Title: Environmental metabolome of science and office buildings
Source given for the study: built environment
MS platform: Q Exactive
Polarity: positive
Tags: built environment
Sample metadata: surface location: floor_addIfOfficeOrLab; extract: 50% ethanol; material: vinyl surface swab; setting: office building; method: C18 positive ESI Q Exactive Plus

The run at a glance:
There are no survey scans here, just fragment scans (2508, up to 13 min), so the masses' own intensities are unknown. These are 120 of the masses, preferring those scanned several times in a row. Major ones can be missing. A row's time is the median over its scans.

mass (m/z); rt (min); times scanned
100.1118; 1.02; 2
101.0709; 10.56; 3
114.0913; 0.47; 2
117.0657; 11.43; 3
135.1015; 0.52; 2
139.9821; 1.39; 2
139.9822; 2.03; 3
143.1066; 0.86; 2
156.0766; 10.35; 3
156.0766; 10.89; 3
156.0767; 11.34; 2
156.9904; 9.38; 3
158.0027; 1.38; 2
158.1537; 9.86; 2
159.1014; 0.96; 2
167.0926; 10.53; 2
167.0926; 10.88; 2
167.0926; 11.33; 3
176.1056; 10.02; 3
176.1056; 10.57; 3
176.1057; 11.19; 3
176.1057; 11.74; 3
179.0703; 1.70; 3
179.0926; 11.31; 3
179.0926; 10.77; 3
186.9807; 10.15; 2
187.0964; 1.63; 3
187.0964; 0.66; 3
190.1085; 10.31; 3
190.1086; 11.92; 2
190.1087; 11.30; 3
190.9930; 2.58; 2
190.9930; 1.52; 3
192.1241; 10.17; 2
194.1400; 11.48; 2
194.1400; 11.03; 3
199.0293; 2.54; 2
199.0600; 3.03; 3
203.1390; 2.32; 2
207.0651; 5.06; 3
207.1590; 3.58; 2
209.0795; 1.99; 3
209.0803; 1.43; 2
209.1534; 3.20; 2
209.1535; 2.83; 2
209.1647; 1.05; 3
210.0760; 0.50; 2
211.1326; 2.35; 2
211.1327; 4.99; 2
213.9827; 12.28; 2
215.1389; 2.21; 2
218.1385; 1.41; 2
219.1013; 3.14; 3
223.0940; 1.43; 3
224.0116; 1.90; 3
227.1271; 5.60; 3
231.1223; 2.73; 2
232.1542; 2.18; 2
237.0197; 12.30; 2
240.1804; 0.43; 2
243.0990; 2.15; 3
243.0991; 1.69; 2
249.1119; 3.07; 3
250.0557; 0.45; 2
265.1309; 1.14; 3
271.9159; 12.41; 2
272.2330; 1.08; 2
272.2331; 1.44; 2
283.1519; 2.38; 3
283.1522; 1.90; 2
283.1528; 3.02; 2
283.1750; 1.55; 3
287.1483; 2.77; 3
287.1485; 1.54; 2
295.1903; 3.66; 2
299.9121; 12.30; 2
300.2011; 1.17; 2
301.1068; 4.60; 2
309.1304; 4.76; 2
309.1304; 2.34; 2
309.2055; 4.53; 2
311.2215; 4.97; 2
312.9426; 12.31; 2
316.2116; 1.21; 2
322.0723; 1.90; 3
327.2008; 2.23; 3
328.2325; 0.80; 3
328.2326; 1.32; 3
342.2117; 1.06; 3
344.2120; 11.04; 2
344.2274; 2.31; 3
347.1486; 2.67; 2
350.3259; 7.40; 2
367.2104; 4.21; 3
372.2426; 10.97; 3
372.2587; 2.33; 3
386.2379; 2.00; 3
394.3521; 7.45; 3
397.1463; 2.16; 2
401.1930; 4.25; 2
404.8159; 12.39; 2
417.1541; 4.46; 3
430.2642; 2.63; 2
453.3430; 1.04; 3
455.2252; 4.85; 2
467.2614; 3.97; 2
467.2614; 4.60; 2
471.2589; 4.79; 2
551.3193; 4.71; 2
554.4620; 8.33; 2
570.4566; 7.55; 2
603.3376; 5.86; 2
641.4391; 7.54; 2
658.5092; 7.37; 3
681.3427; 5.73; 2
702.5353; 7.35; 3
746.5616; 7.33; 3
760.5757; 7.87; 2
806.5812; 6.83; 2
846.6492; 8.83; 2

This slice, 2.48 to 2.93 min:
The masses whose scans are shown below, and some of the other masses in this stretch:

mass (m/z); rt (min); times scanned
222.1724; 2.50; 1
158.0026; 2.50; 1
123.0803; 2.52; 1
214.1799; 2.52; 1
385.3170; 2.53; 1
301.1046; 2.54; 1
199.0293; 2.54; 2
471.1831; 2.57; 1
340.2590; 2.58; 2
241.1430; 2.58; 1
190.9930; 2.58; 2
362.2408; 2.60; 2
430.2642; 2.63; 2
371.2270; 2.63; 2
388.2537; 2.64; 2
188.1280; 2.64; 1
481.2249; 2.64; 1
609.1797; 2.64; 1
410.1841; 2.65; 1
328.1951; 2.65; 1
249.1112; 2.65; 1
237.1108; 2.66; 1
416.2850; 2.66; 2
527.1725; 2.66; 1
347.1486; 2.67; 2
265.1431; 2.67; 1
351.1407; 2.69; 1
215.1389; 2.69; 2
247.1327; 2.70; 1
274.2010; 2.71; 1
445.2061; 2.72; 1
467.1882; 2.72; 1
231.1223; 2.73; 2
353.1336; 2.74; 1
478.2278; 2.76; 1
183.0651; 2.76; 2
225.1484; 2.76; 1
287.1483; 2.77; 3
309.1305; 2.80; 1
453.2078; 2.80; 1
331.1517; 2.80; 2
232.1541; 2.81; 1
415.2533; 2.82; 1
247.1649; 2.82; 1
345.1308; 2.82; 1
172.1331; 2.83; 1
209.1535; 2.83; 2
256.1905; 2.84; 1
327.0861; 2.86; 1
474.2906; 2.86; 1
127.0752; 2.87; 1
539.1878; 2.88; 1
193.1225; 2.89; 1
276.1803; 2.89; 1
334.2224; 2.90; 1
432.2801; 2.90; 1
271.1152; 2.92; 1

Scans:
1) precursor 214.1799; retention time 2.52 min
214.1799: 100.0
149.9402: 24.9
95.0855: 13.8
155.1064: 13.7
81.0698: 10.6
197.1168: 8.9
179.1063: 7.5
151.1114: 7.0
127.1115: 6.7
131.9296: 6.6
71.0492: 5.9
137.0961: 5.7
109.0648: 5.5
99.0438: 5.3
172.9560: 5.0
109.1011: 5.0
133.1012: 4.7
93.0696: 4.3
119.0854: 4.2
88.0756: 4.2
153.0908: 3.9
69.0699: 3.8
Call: Tentative composition C12H24NO2+.
Assigned peaks:
69.0699 C5H9+ (C7H15NO2 lost)
71.0492 C4H7O+ (C8H17NO lost)
81.0698 C6H9+ (C6H15NO2 lost)
88.0756 C4H10NO+ (C8H14O lost)
93.0696 C7H9+
95.0855 C7H11+ (C5H13NO2 lost)
99.0438 C5H7O2+ (C7H17N lost)
109.0648 C7H9O+
109.1011 C8H13+ (C4H11NO2 lost)
119.0854 C9H11+
127.1115 C8H15O+ (C4H9NO lost)
133.1012 C10H13+
137.0961 C9H13O+
151.1114 C10H15O+
155.1064 C9H15O2+ (C3H9N lost)
214.1799 C12H24NO2+ (precursor)
Ranked candidates for C12H20O2 [M+NH4]+:
6-Dodecen-4-olide, CCCCCC=CCC1CCC(=O)O1 7%
Dodec-2-en-1,5-olide, CCCCCCCC1CC=CC(=O)O1 3%
not listed 90%

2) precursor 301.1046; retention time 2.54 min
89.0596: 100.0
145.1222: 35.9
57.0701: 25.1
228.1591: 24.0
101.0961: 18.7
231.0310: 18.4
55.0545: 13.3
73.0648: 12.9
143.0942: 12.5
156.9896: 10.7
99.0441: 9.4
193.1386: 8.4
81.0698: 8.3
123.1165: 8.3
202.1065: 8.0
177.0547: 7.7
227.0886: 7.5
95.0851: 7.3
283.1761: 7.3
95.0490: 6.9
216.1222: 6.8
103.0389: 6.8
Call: Candidate ion formulas, none certain: C10H22O8P+, score 0.21. Small ions: 145.1222 C8H17O2+, 123.1165 C9H15+, 103.0389 C4H7O3+, 101.0961 C6H13O+, 99.0441 C5H7O2+, 95.0851 C7H11+, 95.0490 C6H7O+, 89.0596 C4H9O2+, 81.0698 C6H9+, 73.0648 C4H9O+, 57.0701 C4H9+, 55.0545 C4H7+. Often a marker: 89.0596 (polyethylene glycol unit); isomers are possible.

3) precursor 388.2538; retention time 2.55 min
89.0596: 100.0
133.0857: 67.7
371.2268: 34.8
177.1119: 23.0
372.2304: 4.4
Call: Best structure, with high confidence: Octaethylene glycol, OCCOCCOCCOCCOCCOCCOCCOCCO (C16H34O9, [M+NH4]+). Class: Organooxygen compounds.
Assigned peaks:
89.0596 C4H9O2+ from *CCOCCO
133.0857 C6H13O3+ from *CCOCCOCCO
177.1119 C8H17O4+ from *CCOCCOCCOCCO
371.2268 C16H35O9+ (NH3 lost)
Ranked candidates for C16H34O9 [M+NH4]+:
Octaethylene glycol, OCCOCCOCCOCCOCCOCCOCCOCCO 91%
not listed 9%

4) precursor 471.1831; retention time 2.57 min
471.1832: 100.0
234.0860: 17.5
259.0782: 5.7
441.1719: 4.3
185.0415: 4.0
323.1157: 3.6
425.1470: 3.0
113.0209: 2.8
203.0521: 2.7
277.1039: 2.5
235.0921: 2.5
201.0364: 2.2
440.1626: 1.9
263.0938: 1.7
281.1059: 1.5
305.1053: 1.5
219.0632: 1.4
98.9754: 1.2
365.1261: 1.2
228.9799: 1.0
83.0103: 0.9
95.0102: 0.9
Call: C20H32NaO11+; most likely C20H32O11 as [M+Na]+. No structure assigned. Class: Benzene and substituted derivatives.
Assigned peaks:
83.0103 C2H4NaO2+
95.0102 C3H4NaO2+
113.0209 C3H6NaO3+
185.0415 C6H10NaO5+
201.0364 C6H10NaO6+
203.0521 C6H12NaO6+
219.0632 C10H12NaO4+
234.0860 C11H15NaO4+•
259.0782 C9H16NaO7+
277.1039 C13H18NaO5+ (C7H14O6 lost)
441.1719 C19H30NaO10+ (CH2O lost)
471.1832 C20H32NaO11+ (precursor)
Ranked candidates for C20H32O11 [M+Na]+:
COc1cc(CCCO)cc(OC)c1OC(CO)COC1OC(CO)C(O)C(O)C1O (in silico) 19%
COc1cc(OC(CO)COC2OC(CO)C(O)C(O)C2O)c(OC)cc1CCCO 13%
not listed 68%

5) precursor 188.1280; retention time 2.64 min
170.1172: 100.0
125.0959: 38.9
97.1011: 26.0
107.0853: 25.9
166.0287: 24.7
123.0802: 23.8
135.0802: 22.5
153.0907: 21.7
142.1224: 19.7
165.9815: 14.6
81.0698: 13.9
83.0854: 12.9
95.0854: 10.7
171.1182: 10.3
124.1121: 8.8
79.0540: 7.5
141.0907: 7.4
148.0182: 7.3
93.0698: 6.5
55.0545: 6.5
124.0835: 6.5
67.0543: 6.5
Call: C9H18NO3+; most likely C9H17NO3 as [M+H]+. No structure assigned. Class: Fatty Acyls.
Assigned peaks:
55.0545 C4H7+ (C5H11NO3 lost)
67.0543 C5H7+ (C4H11NO3 lost)
79.0540 C6H7+
81.0698 C6H9+ (C3H9NO3 lost)
83.0854 C6H11+ (C3H7NO3 lost)
93.0698 C7H9+
95.0854 C7H11+ (C2H7NO3 lost)
97.1011 C7H13+ (C2H5NO3 lost)
107.0853 C8H11+
123.0802 C8H11O+
124.1121 C8H14N+ (CH2O2 + H2O lost)
125.0959 C8H13O+ (CH5NO2 lost)
135.0802 C9H11O+ (2 H2O + NH3 lost)
141.0907 C8H13O2+ (CH5NO lost)
142.1224 C8H16NO+ (CH2O2 lost)
153.0907 C9H13O2+ (H2O + NH3 lost)
170.1172 C9H16NO2+ (H2O lost)
Ranked candidates for C9H17NO3 [M+H]+:
9-amino-9-oxononanoic acid, NC(=O)CCCCCCCC(=O)O 52%
8-amino-7-oxononanoic acid, CC(N)C(=O)CCCCCC(=O)O 7%
8-amino-2-methyl-8-oxooctanoic acid, CC(CCCCCC(N)=O)C(=O)O 5%
not listed 36%

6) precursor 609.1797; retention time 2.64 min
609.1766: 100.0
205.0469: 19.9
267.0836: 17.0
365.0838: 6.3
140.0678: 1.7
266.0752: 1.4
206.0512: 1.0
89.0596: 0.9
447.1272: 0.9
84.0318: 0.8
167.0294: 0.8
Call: C26H34NaO15+; most likely C26H34O15 as [M+Na]+. No structure assigned.
Assigned peaks:
89.0596 C4H9O2+
205.0469 C9H10NaO4+
267.0836 C11H16NaO6+
365.0838 C15H18NaO9+
609.1766 C26H34NaO15+ (precursor)
Ranked candidates for C26H34O15 [M+Na]+:
COc1cc(C(=O)OCC2OC(OC(CO)C(O)c3cc(OC)c(O)c(OC)c3)C(O)C(O)C2O)cc(OC)c1O 22%
COc1cc(C(=O)OCC2OC(Oc3c(OC)cc(C(O)C(O)CO)cc3OC)C(O)C(O)C2O)cc(OC)c1O (in silico) 15%
not listed 63%

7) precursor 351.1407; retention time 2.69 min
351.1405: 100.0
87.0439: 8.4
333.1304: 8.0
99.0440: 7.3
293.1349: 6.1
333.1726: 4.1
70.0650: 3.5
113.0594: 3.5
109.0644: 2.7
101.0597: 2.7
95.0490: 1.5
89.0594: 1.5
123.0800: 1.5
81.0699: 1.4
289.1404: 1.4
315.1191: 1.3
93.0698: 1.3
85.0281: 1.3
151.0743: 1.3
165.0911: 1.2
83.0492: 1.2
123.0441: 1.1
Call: Mass differences fit H2O to 333.1304, 2 H2O to 315.1191. Small ions: 165.0911 C10H13O2+, 123.0800 C8H11O+, 123.0441 C7H7O2+, 113.0594 C6H9O2+, 109.0644 C7H9O+, 101.0597 C5H9O2+, 99.0440 C5H7O2+, 95.0490 C6H7O+, 93.0698 C7H9+, 89.0594 C4H9O2+, 87.0439 C4H7O2+, 85.0281 C4H5O2+, 83.0492 C5H7O+, 81.0699 C6H9+, 70.0650 C4H8N+. Often a marker: 89.0594 (polyethylene glycol unit), 70.0650 (proline immonium); isomers are possible.

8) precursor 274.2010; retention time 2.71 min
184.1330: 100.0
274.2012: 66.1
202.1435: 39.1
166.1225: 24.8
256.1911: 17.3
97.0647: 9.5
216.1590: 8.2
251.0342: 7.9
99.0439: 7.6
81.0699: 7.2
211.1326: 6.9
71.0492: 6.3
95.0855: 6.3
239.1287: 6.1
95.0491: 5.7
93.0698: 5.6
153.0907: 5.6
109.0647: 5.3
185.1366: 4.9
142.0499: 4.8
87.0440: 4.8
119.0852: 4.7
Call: The ion is C14H28NO4+.
Assigned peaks:
71.0492 C4H7O+
81.0699 C6H9+ (C8H19NO4 lost)
87.0440 C4H7O2+ (C10H21NO2 lost)
93.0698 C7H9+
95.0491 C6H7O+
95.0855 C7H11+ (C7H17NO4 lost)
97.0647 C6H9O+ (C8H19NO3 lost)
99.0439 C5H7O2+ (C9H21NO2 lost)
109.0647 C7H9O+
119.0852 C9H11+
142.0499 C6H8NO3+
184.1330 C10H18NO2+ (C4H10O2 lost)
202.1435 C10H20NO3+ (C4H8O lost)
211.1326 C12H19O3+
216.1590 C11H22NO3+ (C3H6O lost)
256.1911 C14H26NO3+ (H2O lost)
274.2012 C14H28NO4+ (precursor)

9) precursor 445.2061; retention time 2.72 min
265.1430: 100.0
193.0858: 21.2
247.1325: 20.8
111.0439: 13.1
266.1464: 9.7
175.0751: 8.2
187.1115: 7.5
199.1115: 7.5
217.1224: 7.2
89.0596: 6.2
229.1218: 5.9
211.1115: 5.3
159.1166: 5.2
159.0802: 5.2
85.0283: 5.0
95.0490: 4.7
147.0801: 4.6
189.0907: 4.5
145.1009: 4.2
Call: [M+H]+ of C21H32O10; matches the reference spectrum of CC(C=CC1(O)C2(C)COC1(C)CC(OC1OC(CO)C(O)C(O)C1O)C2)=CC(=O)O. A positional isomer or stereoisomer could give the same spectrum. Compound class: Lipids and lipid-like molecules > Prenol lipids.
Assigned peaks:
85.0283 C4H5O2+
95.0490 C6H7O+
111.0439 C6H7O2+
145.1009 C11H13+
147.0801 C10H11O+
159.0802 C11H11O+
159.1166 C12H15+
175.0751 C11H11O2+
187.1115 C13H15O+
189.0907 C12H13O2+
193.0858 C11H13O3+
199.1115 C14H15O+
211.1115 C15H15O+
217.1224 C14H17O2+
229.1218 C15H17O2+
247.1325 C15H19O3+ (C6H14O7 lost)
265.1430 C15H21O4+ (C6H12O6 lost)

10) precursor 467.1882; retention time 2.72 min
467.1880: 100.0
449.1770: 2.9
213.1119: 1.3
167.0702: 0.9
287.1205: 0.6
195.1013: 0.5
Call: Appears at about the same time as scan 9, and together they fit one molecule, C21H32O10, as [M+H]+ there and [M+Na]+ here. The ion is then C21H32NaO10+.
Assigned peaks:
167.0702 C9H11O3+
195.1013 C11H15O3+
213.1119 C11H17O4+
449.1770 C21H30NaO9+ (H2O lost)
467.1880 C21H32NaO10+ (precursor)

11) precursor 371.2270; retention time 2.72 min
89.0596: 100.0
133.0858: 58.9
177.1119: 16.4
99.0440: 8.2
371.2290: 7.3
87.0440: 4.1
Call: Elutes with scan 3, and the two masses fit one molecule, C16H34O9, as [M+NH4]+ there and [M+H]+ here. That would make the ion C16H35O9+.
Assigned peaks:
87.0440 C4H7O2+
89.0596 C4H9O2+
99.0440 C5H7O2+
133.0858 C6H13O3+
177.1119 C8H17O4+ (C8H18O5 lost)
371.2290 C16H35O9+ (precursor)

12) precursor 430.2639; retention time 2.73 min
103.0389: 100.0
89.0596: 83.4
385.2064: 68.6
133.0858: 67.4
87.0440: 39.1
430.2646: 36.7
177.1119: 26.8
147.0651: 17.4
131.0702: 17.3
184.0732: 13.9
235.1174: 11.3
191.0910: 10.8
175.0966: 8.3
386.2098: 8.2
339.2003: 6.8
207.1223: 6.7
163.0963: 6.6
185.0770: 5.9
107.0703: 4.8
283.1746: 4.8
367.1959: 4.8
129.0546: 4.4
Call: C18H40NO10+; most likely C18H36O10 as [M+NH4]+. No structure assigned.
Assigned peaks:
87.0440 C4H7O2+
89.0596 C4H9O2+
103.0389 C4H7O3+
107.0703 C4H11O3+
129.0546 C6H9O3+
131.0702 C6H11O3+
133.0858 C6H13O3+
147.0651 C6H11O4+
163.0963 C7H15O4+
175.0966 C8H15O4+
177.1119 C8H17O4+
191.0910 C8H15O5+
207.1223 C9H19O5+
235.1174 C10H19O6+
283.1746 C12H27O7+ (C6H13NO3 lost)
339.2003 C15H31O8+ (C3H9NO2 lost)
367.1959 C16H31O9+
385.2064 C16H33O10+ (C2H7N lost)
430.2646 C18H40NO10+ (precursor)
Ranked candidates for C18H36O10 [M+NH4]+:
CCOC(=O)COCCOCCOCCOCCOCCOCCOCCO 35%
COC(=O)CCOCCOCCOCCOCCOCCOCCOCCO 13%
not listed 52%

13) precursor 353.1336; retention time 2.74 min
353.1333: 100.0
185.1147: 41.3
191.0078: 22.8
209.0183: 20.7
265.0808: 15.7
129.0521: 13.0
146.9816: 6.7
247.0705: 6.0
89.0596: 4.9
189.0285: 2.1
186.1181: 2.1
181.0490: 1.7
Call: [M+Na]+ of C12H27O8P; a weak lead is CCCCOCCOCCOCCOCCOP(=O)(O)O or something close to it.
Assigned peaks:
89.0596 C4H9O2+
129.0521 C4H10NaO3+
146.9816 C2H5NaO4P+
181.0490 C9H9O4+
185.1147 C8H18NaO3+ (C4H9O5P lost)
189.0285 C5H11NaO4P+ (C7H16O4 lost)
191.0078 C4H9NaO5P+ (C8H18O3 lost)
209.0183 C4H11NaO6P+ (C8H16O2 lost)
247.0705 C8H17NaO5P+ (C4H10O3 lost)
265.0808 C8H19NaO6P+ (C4H8O2 lost)
353.1333 C12H27NaO8P+ (precursor)

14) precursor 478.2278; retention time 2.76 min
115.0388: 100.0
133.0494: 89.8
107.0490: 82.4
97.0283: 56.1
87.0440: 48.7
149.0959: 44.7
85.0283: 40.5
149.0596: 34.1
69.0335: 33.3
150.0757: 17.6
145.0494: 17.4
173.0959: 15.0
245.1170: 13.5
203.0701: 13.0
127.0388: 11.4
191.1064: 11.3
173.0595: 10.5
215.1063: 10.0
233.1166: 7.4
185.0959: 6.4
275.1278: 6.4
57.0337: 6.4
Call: Level 2: C21H32O11 | [M+NH4]+ | CC(CCc1ccc(O)cc1)OC1OC(COC2OCC(O)(CO)C2O)C(O)C(O)C1O Regioisomers cannot be ruled out by MS2.
Assigned peaks:
57.0337 C3H5O+
69.0335 C4H5O+
85.0283 C4H5O2+
87.0440 C4H7O2+
97.0283 C5H5O2+
107.0490 C7H7O+
115.0388 C5H7O3+
127.0388 C6H7O3+
133.0494 C5H9O4+
145.0494 C6H9O4+
149.0596 C9H9O2+
149.0959 C10H13O+
150.0757 C5H12NO4+
173.0595 C11H9O2+
173.0959 C12H13O+
185.0959 C13H13O+
191.1064 C12H15O2+
203.0701 C12H11O3+
215.1063 C14H15O2+
233.1166 C14H17O3+
245.1170 C15H17O3+

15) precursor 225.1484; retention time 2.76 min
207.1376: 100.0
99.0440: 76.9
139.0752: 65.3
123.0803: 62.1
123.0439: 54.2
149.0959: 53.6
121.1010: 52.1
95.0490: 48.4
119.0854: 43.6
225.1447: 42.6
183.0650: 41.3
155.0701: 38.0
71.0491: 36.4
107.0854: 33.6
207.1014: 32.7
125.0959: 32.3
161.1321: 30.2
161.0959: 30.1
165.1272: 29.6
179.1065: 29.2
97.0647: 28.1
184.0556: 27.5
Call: The ion is C13H21O3+.
Assigned peaks:
71.0491 C4H7O+ (C9H14O2 lost)
95.0490 C6H7O+ (C7H14O2 lost)
97.0647 C6H9O+ (C7H12O2 lost)
99.0440 C5H7O2+ (C8H14O lost)
107.0854 C8H11+ (C5H10O3 lost)
119.0854 C9H11+ (C4H10O3 lost)
121.1010 C9H13+ (C4H8O3 lost)
123.0439 C7H7O2+ (C6H14O lost)
123.0803 C8H11O+ (C5H10O2 lost)
125.0959 C8H13O+ (C5H8O2 lost)
139.0752 C8H11O2+ (C5H10O lost)
149.0959 C10H13O+ (C3H8O2 lost)
155.0701 C8H11O3+ (C5H10 lost)
161.0959 C11H13O+
161.1321 C12H17+ (CH2O2 + H2O lost)
165.1272 C11H17O+ (C2H4O2 lost)
179.1065 C11H15O2+ (C2H6O lost)
207.1376 C13H19O2+ (H2O lost)

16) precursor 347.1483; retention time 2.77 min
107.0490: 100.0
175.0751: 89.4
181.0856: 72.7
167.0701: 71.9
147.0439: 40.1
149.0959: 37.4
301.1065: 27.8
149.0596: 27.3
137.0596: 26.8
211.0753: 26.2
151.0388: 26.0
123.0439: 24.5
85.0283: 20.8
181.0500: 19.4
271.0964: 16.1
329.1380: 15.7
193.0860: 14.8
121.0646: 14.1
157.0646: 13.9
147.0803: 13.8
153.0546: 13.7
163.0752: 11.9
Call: The ion is C19H23O6+.
Assigned peaks:
85.0283 C4H5O2+
107.0490 C7H7O+
121.0646 C8H9O+
123.0439 C7H7O2+
137.0596 C8H9O2+
147.0439 C9H7O2+
147.0803 C10H11O+
149.0596 C9H9O2+ (C10H14O4 lost)
149.0959 C10H13O+ (C9H10O5 lost)
151.0388 C8H7O3+ (C11H16O3 lost)
153.0546 C8H9O3+ (C11H14O3 lost)
157.0646 C11H9O+ (C8H14O5 lost)
163.0752 C10H11O2+ (C9H12O4 lost)
167.0701 C9H11O3+ (C10H12O3 lost)
175.0751 C11H11O2+ (C8H12O4 lost)
181.0500 C9H9O4+ (C10H14O2 lost)
181.0856 C10H13O3+ (C9H10O3 lost)
193.0860 C11H13O3+ (C8H10O3 lost)
211.0753 C14H11O2+ (C5H12O4 lost)
271.0964 C16H15O4+ (C3H8O2 lost)
301.1065 C17H17O5+ (C2H6O lost)
329.1380 C19H21O5+ (H2O lost)

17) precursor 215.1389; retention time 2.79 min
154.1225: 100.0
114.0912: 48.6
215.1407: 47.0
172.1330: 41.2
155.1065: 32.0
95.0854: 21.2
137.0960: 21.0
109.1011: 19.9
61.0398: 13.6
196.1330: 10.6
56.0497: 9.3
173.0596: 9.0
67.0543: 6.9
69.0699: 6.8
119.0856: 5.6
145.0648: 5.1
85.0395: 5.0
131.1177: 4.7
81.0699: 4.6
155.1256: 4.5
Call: C10H19N2O3+; most likely C10H18N2O3 as [M+H]+. No structure assigned.
Assigned peaks:
56.0497 C3H6N+ (C7H13NO3 lost)
67.0543 C5H7+ (C5H12N2O3 lost)
69.0699 C5H9+ (C5H10N2O3 lost)
81.0699 C6H9+ (C4H10N2O3 lost)
85.0395 C3H5N2O+ (C7H14O2 lost)
95.0854 C7H11+ (C3H8N2O3 lost)
109.1011 C8H13+ (C2H6N2O3 lost)
114.0912 C6H12NO+ (C4H7NO2 lost)
119.0856 C9H11+
131.1177 C6H15N2O+ (C4H4O2 lost)
137.0960 C9H13O+ (CH6N2O2 lost)
154.1225 C9H16NO+ (CH3NO2 lost)
155.1065 C9H15O2+ (CH4N2O lost)
172.1330 C9H18NO2+ (HNCO lost)
215.1407 C10H19N2O3+ (precursor)

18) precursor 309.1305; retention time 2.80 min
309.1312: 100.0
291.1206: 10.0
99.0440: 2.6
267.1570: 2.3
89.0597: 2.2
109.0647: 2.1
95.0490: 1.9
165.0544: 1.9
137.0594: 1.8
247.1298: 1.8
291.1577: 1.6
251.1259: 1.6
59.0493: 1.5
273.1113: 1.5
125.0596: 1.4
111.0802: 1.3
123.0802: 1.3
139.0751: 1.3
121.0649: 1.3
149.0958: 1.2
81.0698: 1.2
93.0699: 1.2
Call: C14H22NaO6+; most likely C14H22O6 as [M+Na]+. No structure assigned.
Assigned peaks:
59.0493 C3H7O+
81.0698 C6H9+
89.0597 C4H9O2+
93.0699 C7H9+
95.0490 C6H7O+
99.0440 C5H7O2+
109.0647 C7H9O+
111.0802 C7H11O+ (C7H11NaO5 lost)
121.0649 C8H9O+ (C6H13NaO5 lost)
123.0802 C8H11O+ (C6H11NaO5 lost)
125.0596 C7H9O2+ (C7H13NaO4 lost)
137.0594 C8H9O2+ (C6H13NaO4 lost)
139.0751 C8H11O2+ (C6H11NaO4 lost)
149.0958 C10H13O+ (C4H9NaO5 lost)
165.0544 C9H9O3+
247.1298 C13H20NaO3+ (CH2O3 lost)
251.1259 C12H20NaO4+ (C2H2O2 lost)
291.1206 C14H20NaO5+ (H2O lost)
309.1312 C14H22NaO6+ (precursor)

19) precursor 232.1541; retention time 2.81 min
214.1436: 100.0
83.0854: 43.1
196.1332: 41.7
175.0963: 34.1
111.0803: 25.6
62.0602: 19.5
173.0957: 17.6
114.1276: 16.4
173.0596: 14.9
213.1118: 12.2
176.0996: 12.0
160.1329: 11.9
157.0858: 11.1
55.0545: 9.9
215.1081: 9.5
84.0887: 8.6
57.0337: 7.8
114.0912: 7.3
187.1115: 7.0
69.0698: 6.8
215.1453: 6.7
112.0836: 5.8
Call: The ion is C11H22NO4+.
Assigned peaks:
55.0545 C4H7+ (C7H15NO4 lost)
57.0337 C3H5O+ (C8H17NO3 lost)
62.0602 C2H8NO+ (C9H14O3 lost)
69.0698 C5H9+ (C6H13NO4 lost)
83.0854 C6H11+ (C5H11NO4 lost)
111.0803 C7H11O+ (C4H11NO3 lost)
114.0912 C6H12NO+ (C5H10O3 lost)
114.1276 C7H16N+ (C4H6O4 lost)
157.0858 C8H13O3+ (C3H9NO lost)
160.1329 C8H18NO2+ (C3H4O2 lost)
175.0963 C8H15O4+ (C3H7N lost)
196.1332 C11H18NO2+ (2 H2O lost)
214.1436 C11H20NO3+ (H2O lost)

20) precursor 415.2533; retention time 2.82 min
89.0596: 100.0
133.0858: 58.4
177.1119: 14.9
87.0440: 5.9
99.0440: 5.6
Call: Level 3: C18H38O10 | [M+H]+ | Nonaethylene glycol or isomer | OCCOCCOCCOCCOCCOCCOCCOCCOCCO. Belongs to Organic oxygen compounds / Organooxygen compounds.
Assigned peaks:
87.0440 C4H7O2+
89.0596 C4H9O2+
133.0858 C6H13O3+
177.1119 C8H17O4+

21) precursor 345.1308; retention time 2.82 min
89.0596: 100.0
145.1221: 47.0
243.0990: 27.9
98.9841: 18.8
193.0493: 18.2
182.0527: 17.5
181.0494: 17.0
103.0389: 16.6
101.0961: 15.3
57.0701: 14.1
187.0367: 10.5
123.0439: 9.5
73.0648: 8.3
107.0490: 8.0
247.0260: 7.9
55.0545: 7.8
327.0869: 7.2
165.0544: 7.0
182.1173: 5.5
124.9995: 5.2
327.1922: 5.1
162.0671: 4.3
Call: Candidate ion formulas, none certain: C12H26O9P+, score 0.29; C17H22NaO6+, score 0.09. Small ions: 145.1221 C8H17O2+, 123.0439 C7H7O2+, 107.0490 C7H7O+, 103.0389 C4H7O3+, 101.0961 C6H13O+, 89.0596 C4H9O2+, 73.0648 C4H9O+, 57.0701 C4H9+, 55.0545 C4H7+. Often a marker: 89.0596 (polyethylene glycol unit); isomers are possible.

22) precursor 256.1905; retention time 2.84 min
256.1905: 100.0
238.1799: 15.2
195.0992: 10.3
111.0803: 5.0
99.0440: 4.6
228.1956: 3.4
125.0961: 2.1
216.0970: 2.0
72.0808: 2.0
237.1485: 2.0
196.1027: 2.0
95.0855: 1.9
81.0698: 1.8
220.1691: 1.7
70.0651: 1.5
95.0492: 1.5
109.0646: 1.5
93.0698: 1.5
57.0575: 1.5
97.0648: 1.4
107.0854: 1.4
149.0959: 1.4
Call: The ion is C14H26NO3+.
Assigned peaks:
70.0651 C4H8N+ (C10H18O3 lost)
72.0808 C4H10N+ (C10H16O3 lost)
81.0698 C6H9+ (C8H17NO3 lost)
93.0698 C7H9+ (C7H17NO3 lost)
95.0492 C6H7O+ (C8H19NO2 lost)
95.0855 C7H11+ (C7H15NO3 lost)
97.0648 C6H9O+ (C8H17NO2 lost)
99.0440 C5H7O2+ (C9H19NO lost)
107.0854 C8H11+ (C6H15NO3 lost)
109.0646 C7H9O+ (C7H17NO2 lost)
111.0803 C7H11O+ (C7H15NO2 lost)
125.0961 C8H13O+ (C6H13NO2 lost)
220.1691 C14H22NO+ (2 H2O lost)
228.1956 C13H26NO2+ (CO lost)
238.1799 C14H24NO2+ (H2O lost)
256.1905 C14H26NO3+ (precursor)

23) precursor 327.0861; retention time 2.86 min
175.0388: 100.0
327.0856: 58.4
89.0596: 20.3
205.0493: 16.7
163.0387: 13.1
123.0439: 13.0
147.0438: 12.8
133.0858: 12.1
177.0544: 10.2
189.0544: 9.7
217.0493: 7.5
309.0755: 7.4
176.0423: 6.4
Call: The ion is C18H15O6+. Class: Flavonoids.
Assigned peaks:
123.0439 C7H7O2+
147.0438 C9H7O2+ (C9H8O4 lost)
163.0387 C9H7O3+ (C9H8O3 lost)
175.0388 C10H7O3+ (C8H8O3 lost)
177.0544 C10H9O3+ (C8H6O3 lost)
189.0544 C11H9O3+ (C7H6O3 lost)
205.0493 C11H9O4+ (C7H6O2 lost)
217.0493 C12H9O4+ (C6H6O2 lost)
309.0755 C18H13O5+ (H2O lost)
327.0856 C18H15O6+ (precursor)

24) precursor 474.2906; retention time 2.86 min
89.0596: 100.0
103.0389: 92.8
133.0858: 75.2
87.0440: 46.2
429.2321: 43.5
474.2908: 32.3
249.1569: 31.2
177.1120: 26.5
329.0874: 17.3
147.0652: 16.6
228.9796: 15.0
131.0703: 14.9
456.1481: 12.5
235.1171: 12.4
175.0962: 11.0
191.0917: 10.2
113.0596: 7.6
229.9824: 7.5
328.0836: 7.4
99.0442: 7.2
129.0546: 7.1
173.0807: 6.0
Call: The ion is C20H44NO11+.
Assigned peaks:
87.0440 C4H7O2+
89.0596 C4H9O2+
99.0442 C5H7O2+
103.0389 C4H7O3+
113.0596 C6H9O2+
129.0546 C6H9O3+
131.0703 C6H11O3+
133.0858 C6H13O3+
147.0652 C6H11O4+
173.0807 C8H13O4+
175.0962 C8H15O4+
177.1120 C8H17O4+
191.0917 C8H15O5+
235.1171 C10H19O6+
429.2321 C18H37O11+ (C2H7N lost)
474.2908 C20H44NO11+ (precursor)

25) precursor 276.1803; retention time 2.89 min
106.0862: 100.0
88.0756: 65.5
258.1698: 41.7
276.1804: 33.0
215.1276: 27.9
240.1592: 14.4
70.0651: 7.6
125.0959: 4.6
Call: C13H26NO5+; most likely C13H25NO5 as [M+H]+. No structure assigned.
Assigned peaks:
70.0651 C4H8N+
88.0756 C4H10NO+ (C9H16O4 lost)
106.0862 C4H12NO2+ (C9H14O3 lost)
125.0959 C8H13O+ (C5H13NO4 lost)
215.1276 C11H19O4+ (C2H7NO lost)
240.1592 C13H22NO3+ (2 H2O lost)
258.1698 C13H24NO4+ (H2O lost)
276.1804 C13H26NO5+ (precursor)
Ranked candidates for C13H25NO5 [M+H]+:
O=C(O)CCCCCCCC(=O)OCCNCCO (in silico) 19%
O=C(O)CCCCCCCC(=O)N(CCO)CCO (in silico) 5%
not listed 76%

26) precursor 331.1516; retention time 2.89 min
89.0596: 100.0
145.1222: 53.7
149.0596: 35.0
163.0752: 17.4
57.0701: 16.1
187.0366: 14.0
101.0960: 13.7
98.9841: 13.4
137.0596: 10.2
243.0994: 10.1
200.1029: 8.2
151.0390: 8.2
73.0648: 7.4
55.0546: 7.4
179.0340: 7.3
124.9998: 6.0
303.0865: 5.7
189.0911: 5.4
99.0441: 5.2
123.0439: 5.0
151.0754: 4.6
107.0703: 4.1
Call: Appears at about the same time as scan 13, and together they fit one molecule, C12H27O8P, as [M+Na]+ there and [M+H]+ here. The ion is then C12H28O8P+.
Assigned peaks:
55.0546 C4H7+
57.0701 C4H9+
73.0648 C4H9O+
89.0596 C4H9O2+
98.9841 H4O4P+
99.0441 C5H7O2+
101.0960 C6H13O+
107.0703 C4H11O3+
123.0439 C7H7O2+
124.9998 C2H6O4P+
137.0596 C8H9O2+
145.1222 C8H17O2+ (C4H11O6P lost)
149.0596 C9H9O2+
151.0390 C8H7O3+
151.0754 C9H11O2+
163.0752 C10H11O2+
187.0366 C4H12O6P+ (C8H16O2 lost)
243.0994 C8H20O6P+ (C4H8O2 lost)
Ranked candidates for C12H27O8P [M+H]+:
CCCCOCCOCCOP(=O)(O)OCCOCCO (in silico) 21%
not listed 79%

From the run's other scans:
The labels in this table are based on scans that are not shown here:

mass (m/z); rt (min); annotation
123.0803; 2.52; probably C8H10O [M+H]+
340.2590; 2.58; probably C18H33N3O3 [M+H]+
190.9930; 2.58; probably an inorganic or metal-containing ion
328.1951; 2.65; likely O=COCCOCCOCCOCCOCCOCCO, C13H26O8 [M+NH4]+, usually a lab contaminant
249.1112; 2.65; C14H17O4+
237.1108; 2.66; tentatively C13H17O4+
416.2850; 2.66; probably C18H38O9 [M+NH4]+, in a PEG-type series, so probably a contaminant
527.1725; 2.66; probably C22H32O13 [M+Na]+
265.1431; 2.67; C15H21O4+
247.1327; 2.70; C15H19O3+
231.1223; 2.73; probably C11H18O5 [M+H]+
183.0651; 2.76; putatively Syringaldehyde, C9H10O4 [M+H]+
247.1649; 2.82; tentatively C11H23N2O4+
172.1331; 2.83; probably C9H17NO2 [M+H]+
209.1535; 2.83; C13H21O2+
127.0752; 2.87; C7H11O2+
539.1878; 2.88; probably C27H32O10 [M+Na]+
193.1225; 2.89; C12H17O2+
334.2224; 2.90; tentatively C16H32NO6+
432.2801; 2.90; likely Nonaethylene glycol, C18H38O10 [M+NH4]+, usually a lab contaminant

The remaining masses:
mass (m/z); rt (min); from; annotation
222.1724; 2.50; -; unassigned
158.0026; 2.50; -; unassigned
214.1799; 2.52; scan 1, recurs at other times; tentatively C12H24NO2+ (perhaps background, or a peak's tail)
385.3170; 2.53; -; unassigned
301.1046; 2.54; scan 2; unassigned
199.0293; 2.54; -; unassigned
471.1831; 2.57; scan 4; probably C20H32O11 [M+Na]+
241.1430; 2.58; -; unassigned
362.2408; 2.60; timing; probably [M+Na]+ of the molecule that gives 340.2590 (C18H33N3O3)
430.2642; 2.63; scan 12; probably C18H36O10 [M+NH4]+
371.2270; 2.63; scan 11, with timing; probably [M+H]+ of the molecule that gives 388.2537 (Octaethylene glycol), usually a lab contaminant
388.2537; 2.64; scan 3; Octaethylene glycol, C16H34O9 [M+NH4]+, usually a lab contaminant
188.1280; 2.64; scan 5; probably C9H17NO3 [M+H]+
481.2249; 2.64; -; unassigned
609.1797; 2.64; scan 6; probably C26H34O15 [M+Na]+
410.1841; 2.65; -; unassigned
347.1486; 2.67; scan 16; C19H23O6+
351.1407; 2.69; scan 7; unassigned
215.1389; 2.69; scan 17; probably C10H18N2O3 [M+H]+
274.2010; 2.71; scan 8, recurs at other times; C14H28NO4+ (perhaps background, or a peak's tail)
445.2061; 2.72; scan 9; putatively CC(C=CC1(O)C2(C)COC1(C)CC(OC1OC(CO)C(O)C(O)C1O)C2)=CC(=O)O or an isomer, C21H32O10 [M+H]+
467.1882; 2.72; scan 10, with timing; probably [M+Na]+ of the molecule that gives 445.2061 (C21H32O10)
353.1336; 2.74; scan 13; tentatively CCCCOCCOCCOCCOCCOP(=O)(O)O or an isomer, C12H27O8P [M+Na]+, usually a lab contaminant
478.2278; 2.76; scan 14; putatively CC(CCc1ccc(O)cc1)OC1OC(COC2OCC(O)(CO)C2O)C(O)C(O)C1O or an isomer, C21H32O11 [M+NH4]+
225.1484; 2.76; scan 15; C13H21O3+
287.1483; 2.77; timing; probably [M+H]+ of the molecule that gives 309.1305 (C14H22O6)
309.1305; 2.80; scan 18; probably C14H22O6 [M+Na]+
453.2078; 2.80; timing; probably [M+K]+ of the molecule that gives 415.2533 (tentatively Nonaethylene glycol or an isomer), usually a lab contaminant
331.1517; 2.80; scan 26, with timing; probably [M+H]+ of the molecule that gives 353.1336 (tentatively CCCCOCCOCCOCCOCCOP(=O)(O)O or an isomer), usually a lab contaminant
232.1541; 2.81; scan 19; C11H22NO4+
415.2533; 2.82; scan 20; tentatively Nonaethylene glycol or an isomer, C18H38O10 [M+H]+, usually a lab contaminant
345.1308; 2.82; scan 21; unassigned
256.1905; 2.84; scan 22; C14H26NO3+
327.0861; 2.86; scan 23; C18H15O6+
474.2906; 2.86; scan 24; C20H44NO11+
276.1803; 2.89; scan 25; probably C13H25NO5 [M+H]+
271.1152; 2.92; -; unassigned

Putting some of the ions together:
- At 2.58 min, 2 masses probably come from one molecule, C18H33N3O3: 340.2590 [M+H]+ and 362.2408 [M+Na]+.
- At 2.64 min, 2 masses probably come from one molecule, Octaethylene glycol (C16H34O9), usually a lab contaminant: 388.2537 [M+NH4]+ and 371.2270 [M+H]+.
- At 2.72 min, 2 masses probably come from one molecule, putatively CC(C=CC1(O)C2(C)COC1(C)CC(OC1OC(CO)C(O)C(O)C1O)C2)=CC(=O)O or an isomer (C21H32O10): 445.2061 [M+H]+ and 467.1882 [M+Na]+.
- At 2.74 min, 2 masses probably come from one molecule, tentatively CCCCOCCOCCOCCOCCOP(=O)(O)O or an isomer (C12H27O8P), usually a lab contaminant: 353.1336 [M+Na]+ and 331.1517 [M+H]+.
- At 2.80 min, 2 masses probably come from one molecule, C14H22O6: 309.1305 [M+Na]+ and 287.1483 [M+H]+.
- At 2.82 min, 2 masses probably come from one molecule, tentatively Nonaethylene glycol or an isomer (C18H38O10), usually a lab contaminant: 415.2533 [M+H]+ and 453.2078 [M+K]+.